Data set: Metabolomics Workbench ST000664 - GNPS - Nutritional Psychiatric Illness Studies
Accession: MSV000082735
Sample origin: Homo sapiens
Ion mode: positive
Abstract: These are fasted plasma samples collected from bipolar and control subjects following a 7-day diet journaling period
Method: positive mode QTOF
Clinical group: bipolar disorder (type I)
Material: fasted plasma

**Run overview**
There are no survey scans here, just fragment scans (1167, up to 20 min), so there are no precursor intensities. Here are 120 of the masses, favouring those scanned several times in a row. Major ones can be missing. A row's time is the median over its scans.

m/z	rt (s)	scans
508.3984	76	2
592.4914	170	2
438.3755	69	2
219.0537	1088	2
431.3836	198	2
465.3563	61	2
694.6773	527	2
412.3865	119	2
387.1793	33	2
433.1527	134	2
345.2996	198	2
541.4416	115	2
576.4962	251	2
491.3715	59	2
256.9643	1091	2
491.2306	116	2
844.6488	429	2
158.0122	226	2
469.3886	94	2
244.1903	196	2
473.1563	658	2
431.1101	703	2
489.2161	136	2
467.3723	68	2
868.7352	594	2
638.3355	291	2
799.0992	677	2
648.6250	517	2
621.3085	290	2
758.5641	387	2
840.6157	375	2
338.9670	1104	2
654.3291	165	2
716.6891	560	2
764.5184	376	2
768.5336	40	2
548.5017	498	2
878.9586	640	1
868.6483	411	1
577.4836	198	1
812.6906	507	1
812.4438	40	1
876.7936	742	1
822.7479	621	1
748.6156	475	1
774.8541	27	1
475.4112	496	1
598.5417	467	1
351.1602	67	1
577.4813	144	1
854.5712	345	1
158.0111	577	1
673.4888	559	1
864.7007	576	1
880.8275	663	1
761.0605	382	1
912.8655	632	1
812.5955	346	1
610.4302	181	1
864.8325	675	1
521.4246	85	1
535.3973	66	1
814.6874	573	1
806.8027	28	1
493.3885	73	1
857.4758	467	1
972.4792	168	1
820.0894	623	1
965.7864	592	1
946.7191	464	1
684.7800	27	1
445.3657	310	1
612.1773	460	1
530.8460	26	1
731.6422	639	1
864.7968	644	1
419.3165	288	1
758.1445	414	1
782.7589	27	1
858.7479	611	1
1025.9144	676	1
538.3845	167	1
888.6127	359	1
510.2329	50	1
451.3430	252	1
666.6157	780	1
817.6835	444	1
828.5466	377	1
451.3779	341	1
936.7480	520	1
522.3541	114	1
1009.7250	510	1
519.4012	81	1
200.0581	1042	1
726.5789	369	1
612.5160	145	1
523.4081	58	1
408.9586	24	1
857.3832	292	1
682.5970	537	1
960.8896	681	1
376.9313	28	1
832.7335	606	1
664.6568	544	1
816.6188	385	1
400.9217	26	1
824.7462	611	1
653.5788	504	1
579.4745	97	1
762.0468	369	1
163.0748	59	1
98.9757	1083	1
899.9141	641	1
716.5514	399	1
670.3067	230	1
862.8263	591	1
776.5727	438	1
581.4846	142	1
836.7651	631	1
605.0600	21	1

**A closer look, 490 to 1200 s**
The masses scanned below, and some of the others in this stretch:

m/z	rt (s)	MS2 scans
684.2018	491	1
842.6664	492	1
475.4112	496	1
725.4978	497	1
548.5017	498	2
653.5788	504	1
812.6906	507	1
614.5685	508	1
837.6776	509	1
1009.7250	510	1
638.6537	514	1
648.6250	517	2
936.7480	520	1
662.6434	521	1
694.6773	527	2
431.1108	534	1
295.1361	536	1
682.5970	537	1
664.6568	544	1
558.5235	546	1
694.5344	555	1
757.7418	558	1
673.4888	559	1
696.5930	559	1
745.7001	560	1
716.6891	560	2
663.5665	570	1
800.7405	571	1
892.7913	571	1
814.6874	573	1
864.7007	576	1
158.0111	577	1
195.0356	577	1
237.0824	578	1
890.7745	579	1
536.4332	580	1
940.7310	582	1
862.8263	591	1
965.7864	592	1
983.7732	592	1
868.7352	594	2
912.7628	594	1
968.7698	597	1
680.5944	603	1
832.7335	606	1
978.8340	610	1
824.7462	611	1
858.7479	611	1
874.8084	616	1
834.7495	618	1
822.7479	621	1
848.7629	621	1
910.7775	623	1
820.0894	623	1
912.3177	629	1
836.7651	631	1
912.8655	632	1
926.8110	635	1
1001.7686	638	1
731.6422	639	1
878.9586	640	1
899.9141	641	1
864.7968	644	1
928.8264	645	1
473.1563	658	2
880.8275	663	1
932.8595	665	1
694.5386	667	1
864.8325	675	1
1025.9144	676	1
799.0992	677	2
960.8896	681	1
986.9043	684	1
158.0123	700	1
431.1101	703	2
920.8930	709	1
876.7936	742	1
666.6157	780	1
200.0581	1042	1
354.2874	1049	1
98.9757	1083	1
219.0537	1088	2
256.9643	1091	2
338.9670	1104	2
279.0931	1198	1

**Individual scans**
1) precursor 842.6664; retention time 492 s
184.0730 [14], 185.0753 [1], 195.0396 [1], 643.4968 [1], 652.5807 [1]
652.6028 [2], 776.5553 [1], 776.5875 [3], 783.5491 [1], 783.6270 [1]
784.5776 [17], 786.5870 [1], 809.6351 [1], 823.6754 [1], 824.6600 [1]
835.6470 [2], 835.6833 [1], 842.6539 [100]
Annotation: Tentative composition C48H93NO8P+. A better scan would help confirm this.

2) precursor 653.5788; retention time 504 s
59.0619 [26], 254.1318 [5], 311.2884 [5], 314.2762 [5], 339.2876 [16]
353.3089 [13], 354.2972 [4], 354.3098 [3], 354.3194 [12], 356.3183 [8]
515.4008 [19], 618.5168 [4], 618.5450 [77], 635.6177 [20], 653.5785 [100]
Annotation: Tentative composition C39H77N2O5+. Another ion of the same compound would help confirm this.
Annotated peaks: m/z 653.5785 C39H77N2O5+ precursor; m/z 618.5450 C39H72NO4+ (H2O + NH3 lost); m/z 356.3183 C21H42NO3+; m/z 353.3089 C25H39N+•; m/z 339.2876 C21H39O3+

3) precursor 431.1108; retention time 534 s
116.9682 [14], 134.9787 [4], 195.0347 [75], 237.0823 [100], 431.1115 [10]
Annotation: Formula candidates: C21H18F3N4OS+ 0.30. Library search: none.

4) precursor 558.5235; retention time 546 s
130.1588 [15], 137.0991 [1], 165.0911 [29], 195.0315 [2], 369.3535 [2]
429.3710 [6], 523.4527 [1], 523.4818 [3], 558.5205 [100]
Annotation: Formula candidates: C37H68NO2+ 0.70. If right, neutral C37H67NO2, [M+H]+. Under C37H68NO2+: fragment formulas: 429.3710 C29H49O2+, 369.3535 C27H45+, 165.0911 C10H13O2+, 130.1588 C8H20N+. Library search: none.

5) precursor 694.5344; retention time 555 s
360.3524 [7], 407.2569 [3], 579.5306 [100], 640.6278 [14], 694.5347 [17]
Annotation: Tentative composition C37H77NO8P+. Another ion of the same compound would help confirm this.

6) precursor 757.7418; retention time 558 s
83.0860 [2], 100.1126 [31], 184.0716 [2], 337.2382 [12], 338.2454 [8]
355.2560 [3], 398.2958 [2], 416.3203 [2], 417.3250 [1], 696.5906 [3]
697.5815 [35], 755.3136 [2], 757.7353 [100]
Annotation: Low-mass fragments fit 100.1126 C6H14N+, 83.0860 C6H11+. Formula: undetermined. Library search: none.

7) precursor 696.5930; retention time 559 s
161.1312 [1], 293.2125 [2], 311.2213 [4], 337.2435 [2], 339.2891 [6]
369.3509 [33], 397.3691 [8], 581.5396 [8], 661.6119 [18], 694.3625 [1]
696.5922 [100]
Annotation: Tentative composition C45H78NO4+. Likely class: Steroids and steroid derivatives.
Annotated peaks: m/z 696.5922 C45H78NO4+ precursor; m/z 397.3691 C25H49O3+; m/z 369.3509 C27H45+; m/z 339.2891 C21H39O3+; m/z 311.2213 C18H31O4+; m/z 293.2125 C18H29O3+

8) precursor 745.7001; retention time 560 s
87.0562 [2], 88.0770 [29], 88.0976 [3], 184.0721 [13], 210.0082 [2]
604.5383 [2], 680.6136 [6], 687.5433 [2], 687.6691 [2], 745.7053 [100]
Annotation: Low-mass fragments fit 88.0770 C4H10NO+, 87.0562 C3H7N2O+. Formula: undetermined. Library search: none.

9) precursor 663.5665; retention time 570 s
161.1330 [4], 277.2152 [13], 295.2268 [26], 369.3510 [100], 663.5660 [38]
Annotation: Ion C45H75O3+, likely [M+H]+ of C45H74O3; structure open.
Candidates for C45H74O3 [M+H]+, with the chance of each: CCCCCc1oc(CCCCCCC(=O)OC2CCC3(C)C(=CCC4C3CCC3(C)C(C(C)CCCC(C)C)CCC43)C2)c(C)c1C 0.14; something else 0.86
Annotated peaks: m/z 663.5660 C45H75O3+ precursor; m/z 369.3510 C27H45+; m/z 295.2268 C18H31O3+; m/z 277.2152 C18H29O2+

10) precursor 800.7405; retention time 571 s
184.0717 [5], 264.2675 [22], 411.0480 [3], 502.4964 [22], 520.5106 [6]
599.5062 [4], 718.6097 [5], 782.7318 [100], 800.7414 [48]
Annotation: Tentative composition C52H98NO4+. A better scan would help confirm this.

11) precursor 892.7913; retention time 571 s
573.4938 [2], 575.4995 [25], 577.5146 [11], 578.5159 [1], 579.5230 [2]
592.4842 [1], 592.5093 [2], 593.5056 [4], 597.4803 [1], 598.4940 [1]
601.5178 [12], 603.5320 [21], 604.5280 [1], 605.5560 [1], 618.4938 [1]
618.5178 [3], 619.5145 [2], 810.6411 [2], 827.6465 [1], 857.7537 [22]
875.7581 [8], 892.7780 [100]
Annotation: Composition C55H106NO7+; not identified further.

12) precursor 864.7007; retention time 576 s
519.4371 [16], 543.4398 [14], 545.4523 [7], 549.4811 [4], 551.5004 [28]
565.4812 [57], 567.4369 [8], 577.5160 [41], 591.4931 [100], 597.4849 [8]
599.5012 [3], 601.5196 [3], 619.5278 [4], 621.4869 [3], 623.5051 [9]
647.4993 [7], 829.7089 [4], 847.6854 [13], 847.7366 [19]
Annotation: Composition C55H94NO6+; not identified further. A better scan would help confirm this.
Annotated peaks: m/z 847.6854 C55H91O6+ (NH3 lost); m/z 623.5051 C41H67O4+; m/z 619.5278 C39H71O5+; m/z 597.4849 C39H65O4+; m/z 577.5160 C37H69O4+; m/z 565.4812 C35H65O5+; m/z 551.5004 C35H67O4+; m/z 543.4398 C35H59O4+

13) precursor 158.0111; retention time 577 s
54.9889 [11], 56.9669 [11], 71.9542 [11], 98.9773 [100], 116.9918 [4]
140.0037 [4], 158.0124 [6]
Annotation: Likely inorganic or metal-containing ion.

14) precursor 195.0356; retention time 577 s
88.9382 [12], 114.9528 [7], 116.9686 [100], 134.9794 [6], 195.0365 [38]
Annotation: Likely inorganic or metal-containing ion.

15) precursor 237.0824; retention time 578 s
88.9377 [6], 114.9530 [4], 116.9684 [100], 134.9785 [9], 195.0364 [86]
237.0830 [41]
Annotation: Likely inorganic or metal-containing ion.

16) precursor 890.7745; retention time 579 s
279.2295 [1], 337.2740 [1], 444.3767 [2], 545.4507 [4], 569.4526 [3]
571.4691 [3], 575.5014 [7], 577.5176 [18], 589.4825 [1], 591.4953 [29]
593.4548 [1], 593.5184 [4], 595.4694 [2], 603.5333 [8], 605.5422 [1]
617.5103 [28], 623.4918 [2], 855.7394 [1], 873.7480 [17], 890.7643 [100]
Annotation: Tentative composition C55H104NO7+.
Annotated peaks: m/z 855.7394 C55H99O6+ (H2O + NH3 lost); m/z 623.4918 C37H67O7+; m/z 603.5333 C39H71O4+; m/z 593.5184 C37H69O5+; m/z 591.4953 C37H67O5+; m/z 589.4825 C37H65O5+; m/z 577.5176 C37H69O4+; m/z 575.5014 C37H67O4+

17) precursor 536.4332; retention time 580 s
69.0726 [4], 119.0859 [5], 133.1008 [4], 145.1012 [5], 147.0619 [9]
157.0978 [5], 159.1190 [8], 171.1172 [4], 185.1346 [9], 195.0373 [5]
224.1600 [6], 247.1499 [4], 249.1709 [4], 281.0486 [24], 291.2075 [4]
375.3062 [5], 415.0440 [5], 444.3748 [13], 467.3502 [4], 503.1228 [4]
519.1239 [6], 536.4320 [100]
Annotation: Low-mass fragments fit 171.1172 C13H15+, 145.1012 C11H13+, 119.0859 C9H11+. Formula: undetermined. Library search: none.

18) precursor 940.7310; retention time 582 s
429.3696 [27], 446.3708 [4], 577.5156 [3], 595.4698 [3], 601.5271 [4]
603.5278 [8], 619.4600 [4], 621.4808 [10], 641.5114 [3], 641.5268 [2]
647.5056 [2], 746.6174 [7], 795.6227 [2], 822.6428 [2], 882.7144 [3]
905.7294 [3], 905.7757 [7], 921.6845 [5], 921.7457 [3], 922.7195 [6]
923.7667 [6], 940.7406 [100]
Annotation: Tentative composition C61H98NO6+.

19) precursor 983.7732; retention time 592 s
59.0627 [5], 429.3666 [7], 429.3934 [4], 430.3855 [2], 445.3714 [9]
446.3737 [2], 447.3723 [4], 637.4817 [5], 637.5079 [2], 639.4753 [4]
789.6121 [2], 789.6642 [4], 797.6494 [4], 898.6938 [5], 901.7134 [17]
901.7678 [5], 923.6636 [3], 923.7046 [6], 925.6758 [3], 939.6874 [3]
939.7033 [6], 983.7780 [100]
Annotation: A weak lead: PS O-50:4, C56H104NO9P, [M+NH4]+.
Annotated peaks: m/z 983.7780 C56H108N2O9P+ precursor; m/z 923.7046 C53H98NO9P+•; m/z 898.6938 C51H97NO9P+ (C5H11N lost); m/z 789.6121 C43H86N2O8P+ (C13H22O lost); m/z 429.3934 C26H53O4+

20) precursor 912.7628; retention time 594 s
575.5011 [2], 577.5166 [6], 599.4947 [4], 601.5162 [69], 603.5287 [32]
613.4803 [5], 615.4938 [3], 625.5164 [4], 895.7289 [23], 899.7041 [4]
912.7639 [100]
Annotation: Tentative composition C57H102NO7+.
Annotated peaks: m/z 912.7639 C57H102NO7+ precursor; m/z 625.5164 C41H69O4+; m/z 613.4803 C39H65O5+; m/z 601.5162 C39H69O4+; m/z 577.5166 C37H69O4+

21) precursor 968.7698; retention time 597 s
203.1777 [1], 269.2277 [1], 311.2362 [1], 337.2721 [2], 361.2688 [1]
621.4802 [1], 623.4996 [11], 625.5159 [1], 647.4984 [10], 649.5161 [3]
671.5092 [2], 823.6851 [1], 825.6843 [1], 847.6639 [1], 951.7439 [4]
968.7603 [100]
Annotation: [M+NH4]+ of TG 60:12, C63H98O6 (rule-based lipid annotation). Sum composition; the individual chains are not resolved.
Annotated peaks: m/z 951.7439 C63H99O6+ (NH3 lost); m/z 823.6851 C53H91O6+ (C10H11N lost); m/z 671.5092 C45H67O4+; m/z 649.5161 C43H69O4+; m/z 625.5159 C41H69O4+; m/z 337.2721 C21H37O3+; m/z 311.2362 C22H31O+; m/z 269.2277 C20H29+

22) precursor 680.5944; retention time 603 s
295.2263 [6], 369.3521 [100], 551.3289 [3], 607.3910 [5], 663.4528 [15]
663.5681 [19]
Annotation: Ion C45H78NO3+, likely [M+NH4]+ of C45H74O3; structure open. Likely class: Steroids and steroid derivatives.
Annotated peaks: m/z 663.5681 C45H75O3+ (NH3 lost); m/z 369.3521 C27H45+; m/z 295.2263 C18H31O3+

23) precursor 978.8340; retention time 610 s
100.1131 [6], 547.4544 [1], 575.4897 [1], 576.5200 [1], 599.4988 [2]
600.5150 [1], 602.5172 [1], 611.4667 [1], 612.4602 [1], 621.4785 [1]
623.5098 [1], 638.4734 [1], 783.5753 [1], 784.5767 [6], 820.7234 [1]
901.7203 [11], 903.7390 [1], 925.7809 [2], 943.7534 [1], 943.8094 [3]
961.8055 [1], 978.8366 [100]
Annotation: Neutral losses: H2O + NH3 to 943.8094. Low-mass fragments fit 100.1131 C6H14N+. Formula: undetermined. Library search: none.

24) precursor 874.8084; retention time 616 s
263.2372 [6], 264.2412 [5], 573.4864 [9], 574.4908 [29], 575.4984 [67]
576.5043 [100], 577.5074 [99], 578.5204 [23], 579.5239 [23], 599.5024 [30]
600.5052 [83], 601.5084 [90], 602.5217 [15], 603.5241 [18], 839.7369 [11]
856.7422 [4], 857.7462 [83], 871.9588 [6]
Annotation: Tentative composition C56H108NO5+.

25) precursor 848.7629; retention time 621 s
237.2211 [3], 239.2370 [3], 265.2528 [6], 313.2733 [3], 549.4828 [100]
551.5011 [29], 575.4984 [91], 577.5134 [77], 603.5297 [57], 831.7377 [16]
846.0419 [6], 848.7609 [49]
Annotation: Tentative composition C53H100NO6+. What was isolated is the M+2 isotope of that ion.

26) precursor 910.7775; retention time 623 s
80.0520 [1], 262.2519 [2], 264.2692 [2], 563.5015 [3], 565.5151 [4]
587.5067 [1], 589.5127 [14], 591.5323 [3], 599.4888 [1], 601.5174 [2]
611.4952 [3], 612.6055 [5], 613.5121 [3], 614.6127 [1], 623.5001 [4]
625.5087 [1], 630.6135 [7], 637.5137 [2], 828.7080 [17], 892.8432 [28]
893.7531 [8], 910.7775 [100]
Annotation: Neutral losses: NH3 to 893.7531. Formula: undetermined. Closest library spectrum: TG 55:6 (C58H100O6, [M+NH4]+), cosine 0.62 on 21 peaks; too weak to name it.

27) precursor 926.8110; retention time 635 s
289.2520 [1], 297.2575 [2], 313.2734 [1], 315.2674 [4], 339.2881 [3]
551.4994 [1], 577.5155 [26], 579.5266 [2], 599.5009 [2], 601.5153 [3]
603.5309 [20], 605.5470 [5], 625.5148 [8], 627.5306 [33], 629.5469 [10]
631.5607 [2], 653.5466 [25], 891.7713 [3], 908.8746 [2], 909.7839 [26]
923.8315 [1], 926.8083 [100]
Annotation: Tentative composition C59H106NO6+. What was isolated is the M+2 isotope of that ion.

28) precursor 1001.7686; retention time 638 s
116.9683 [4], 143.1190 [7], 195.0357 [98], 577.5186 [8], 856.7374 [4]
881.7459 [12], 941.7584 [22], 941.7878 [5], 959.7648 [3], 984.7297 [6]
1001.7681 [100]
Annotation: Neutral losses: C2H4O2 to 941.7584. Low-mass fragments fit 143.1190 C7H15N2O+. Formula: undetermined. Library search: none.

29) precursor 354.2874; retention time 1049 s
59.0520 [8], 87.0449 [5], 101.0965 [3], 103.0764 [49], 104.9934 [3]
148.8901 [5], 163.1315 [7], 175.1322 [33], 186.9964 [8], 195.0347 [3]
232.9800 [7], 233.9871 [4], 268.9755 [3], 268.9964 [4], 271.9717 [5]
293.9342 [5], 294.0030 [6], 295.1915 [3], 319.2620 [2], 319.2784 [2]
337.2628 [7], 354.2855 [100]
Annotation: Neutral losses: NH3 to 337.2628. Low-mass fragments fit 103.0764 C5H11O2+, 87.0449 C4H7O2+. Formula: undetermined. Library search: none.

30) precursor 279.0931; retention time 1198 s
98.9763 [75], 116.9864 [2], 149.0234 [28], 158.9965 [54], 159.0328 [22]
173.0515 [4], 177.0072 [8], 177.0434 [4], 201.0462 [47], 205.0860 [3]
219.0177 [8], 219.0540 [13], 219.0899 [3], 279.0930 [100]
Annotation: Composition C18H16OP+; not identified further. Some main peaks are unassigned, so the spectrum may be mixed.

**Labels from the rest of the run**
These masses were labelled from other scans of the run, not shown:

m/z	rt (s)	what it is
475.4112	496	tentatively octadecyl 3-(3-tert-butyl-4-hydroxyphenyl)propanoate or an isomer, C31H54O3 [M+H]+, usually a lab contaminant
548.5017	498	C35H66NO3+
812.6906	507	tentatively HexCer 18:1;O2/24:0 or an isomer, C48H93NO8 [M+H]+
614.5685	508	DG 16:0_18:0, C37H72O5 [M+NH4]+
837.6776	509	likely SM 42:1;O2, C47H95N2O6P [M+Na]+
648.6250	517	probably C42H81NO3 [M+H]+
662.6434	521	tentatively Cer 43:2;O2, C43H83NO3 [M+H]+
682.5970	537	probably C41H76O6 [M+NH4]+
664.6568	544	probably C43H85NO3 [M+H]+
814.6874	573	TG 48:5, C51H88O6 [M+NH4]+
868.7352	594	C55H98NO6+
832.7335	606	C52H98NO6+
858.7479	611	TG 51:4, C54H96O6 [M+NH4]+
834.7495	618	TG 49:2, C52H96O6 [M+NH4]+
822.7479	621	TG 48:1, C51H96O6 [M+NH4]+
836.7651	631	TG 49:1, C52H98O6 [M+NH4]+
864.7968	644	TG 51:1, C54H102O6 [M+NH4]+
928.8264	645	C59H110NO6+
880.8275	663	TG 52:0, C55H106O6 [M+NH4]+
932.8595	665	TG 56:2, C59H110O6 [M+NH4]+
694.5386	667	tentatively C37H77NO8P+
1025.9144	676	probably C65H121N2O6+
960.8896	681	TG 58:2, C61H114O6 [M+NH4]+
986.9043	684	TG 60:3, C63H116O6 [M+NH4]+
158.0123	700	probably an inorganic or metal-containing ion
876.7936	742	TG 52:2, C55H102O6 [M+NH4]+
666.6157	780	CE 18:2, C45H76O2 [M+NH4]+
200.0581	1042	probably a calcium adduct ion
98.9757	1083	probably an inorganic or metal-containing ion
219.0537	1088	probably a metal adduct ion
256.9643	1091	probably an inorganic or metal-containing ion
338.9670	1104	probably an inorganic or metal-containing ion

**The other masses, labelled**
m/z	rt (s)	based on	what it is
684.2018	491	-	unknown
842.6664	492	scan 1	tentatively C48H93NO8P+
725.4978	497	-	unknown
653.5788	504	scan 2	tentatively C39H77N2O5+
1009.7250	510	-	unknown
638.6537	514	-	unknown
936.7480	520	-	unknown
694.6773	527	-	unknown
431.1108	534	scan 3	unknown
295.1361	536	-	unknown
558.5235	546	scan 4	unknown
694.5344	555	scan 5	tentatively C37H77NO8P+
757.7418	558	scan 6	unknown
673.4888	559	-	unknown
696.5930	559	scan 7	tentatively C45H78NO4+
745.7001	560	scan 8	unknown
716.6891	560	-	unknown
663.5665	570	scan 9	probably C45H74O3 [M+H]+
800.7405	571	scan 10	tentatively C52H98NO4+
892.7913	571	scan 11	probably C55H106NO7+
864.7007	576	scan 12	probably C55H94NO6+
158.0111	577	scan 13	probably an inorganic or metal-containing ion
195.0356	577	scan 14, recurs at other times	probably an inorganic or metal-containing ion (perhaps background, or a peak's tail)
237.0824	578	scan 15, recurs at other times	probably an inorganic or metal-containing ion (perhaps background, or a peak's tail)
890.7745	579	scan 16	tentatively C55H104NO7+
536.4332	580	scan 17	unknown
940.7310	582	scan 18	tentatively C61H98NO6+
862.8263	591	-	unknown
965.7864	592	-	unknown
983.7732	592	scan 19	tentatively PS O-50:4, C56H104NO9P [M+NH4]+
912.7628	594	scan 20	tentatively C57H102NO7+
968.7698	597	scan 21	TG 60:12, C63H98O6 [M+NH4]+
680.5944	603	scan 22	probably C45H74O3 [M+NH4]+
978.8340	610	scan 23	unknown
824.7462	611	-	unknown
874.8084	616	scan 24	tentatively C56H108NO5+
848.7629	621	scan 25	perhaps an isotope peak of C53H100NO6+
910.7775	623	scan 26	unknown
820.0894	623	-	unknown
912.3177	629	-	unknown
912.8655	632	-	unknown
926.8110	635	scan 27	perhaps an isotope peak of C59H106NO6+
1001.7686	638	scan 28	unknown
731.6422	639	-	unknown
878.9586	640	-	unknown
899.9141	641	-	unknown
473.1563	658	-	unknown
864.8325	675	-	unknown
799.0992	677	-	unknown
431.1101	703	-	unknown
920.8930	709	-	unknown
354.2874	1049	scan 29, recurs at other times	unknown (perhaps background, or a peak's tail)
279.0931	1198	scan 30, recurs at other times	probably C18H16OP+ (the spectrum may be mixed) (perhaps background, or a peak's tail)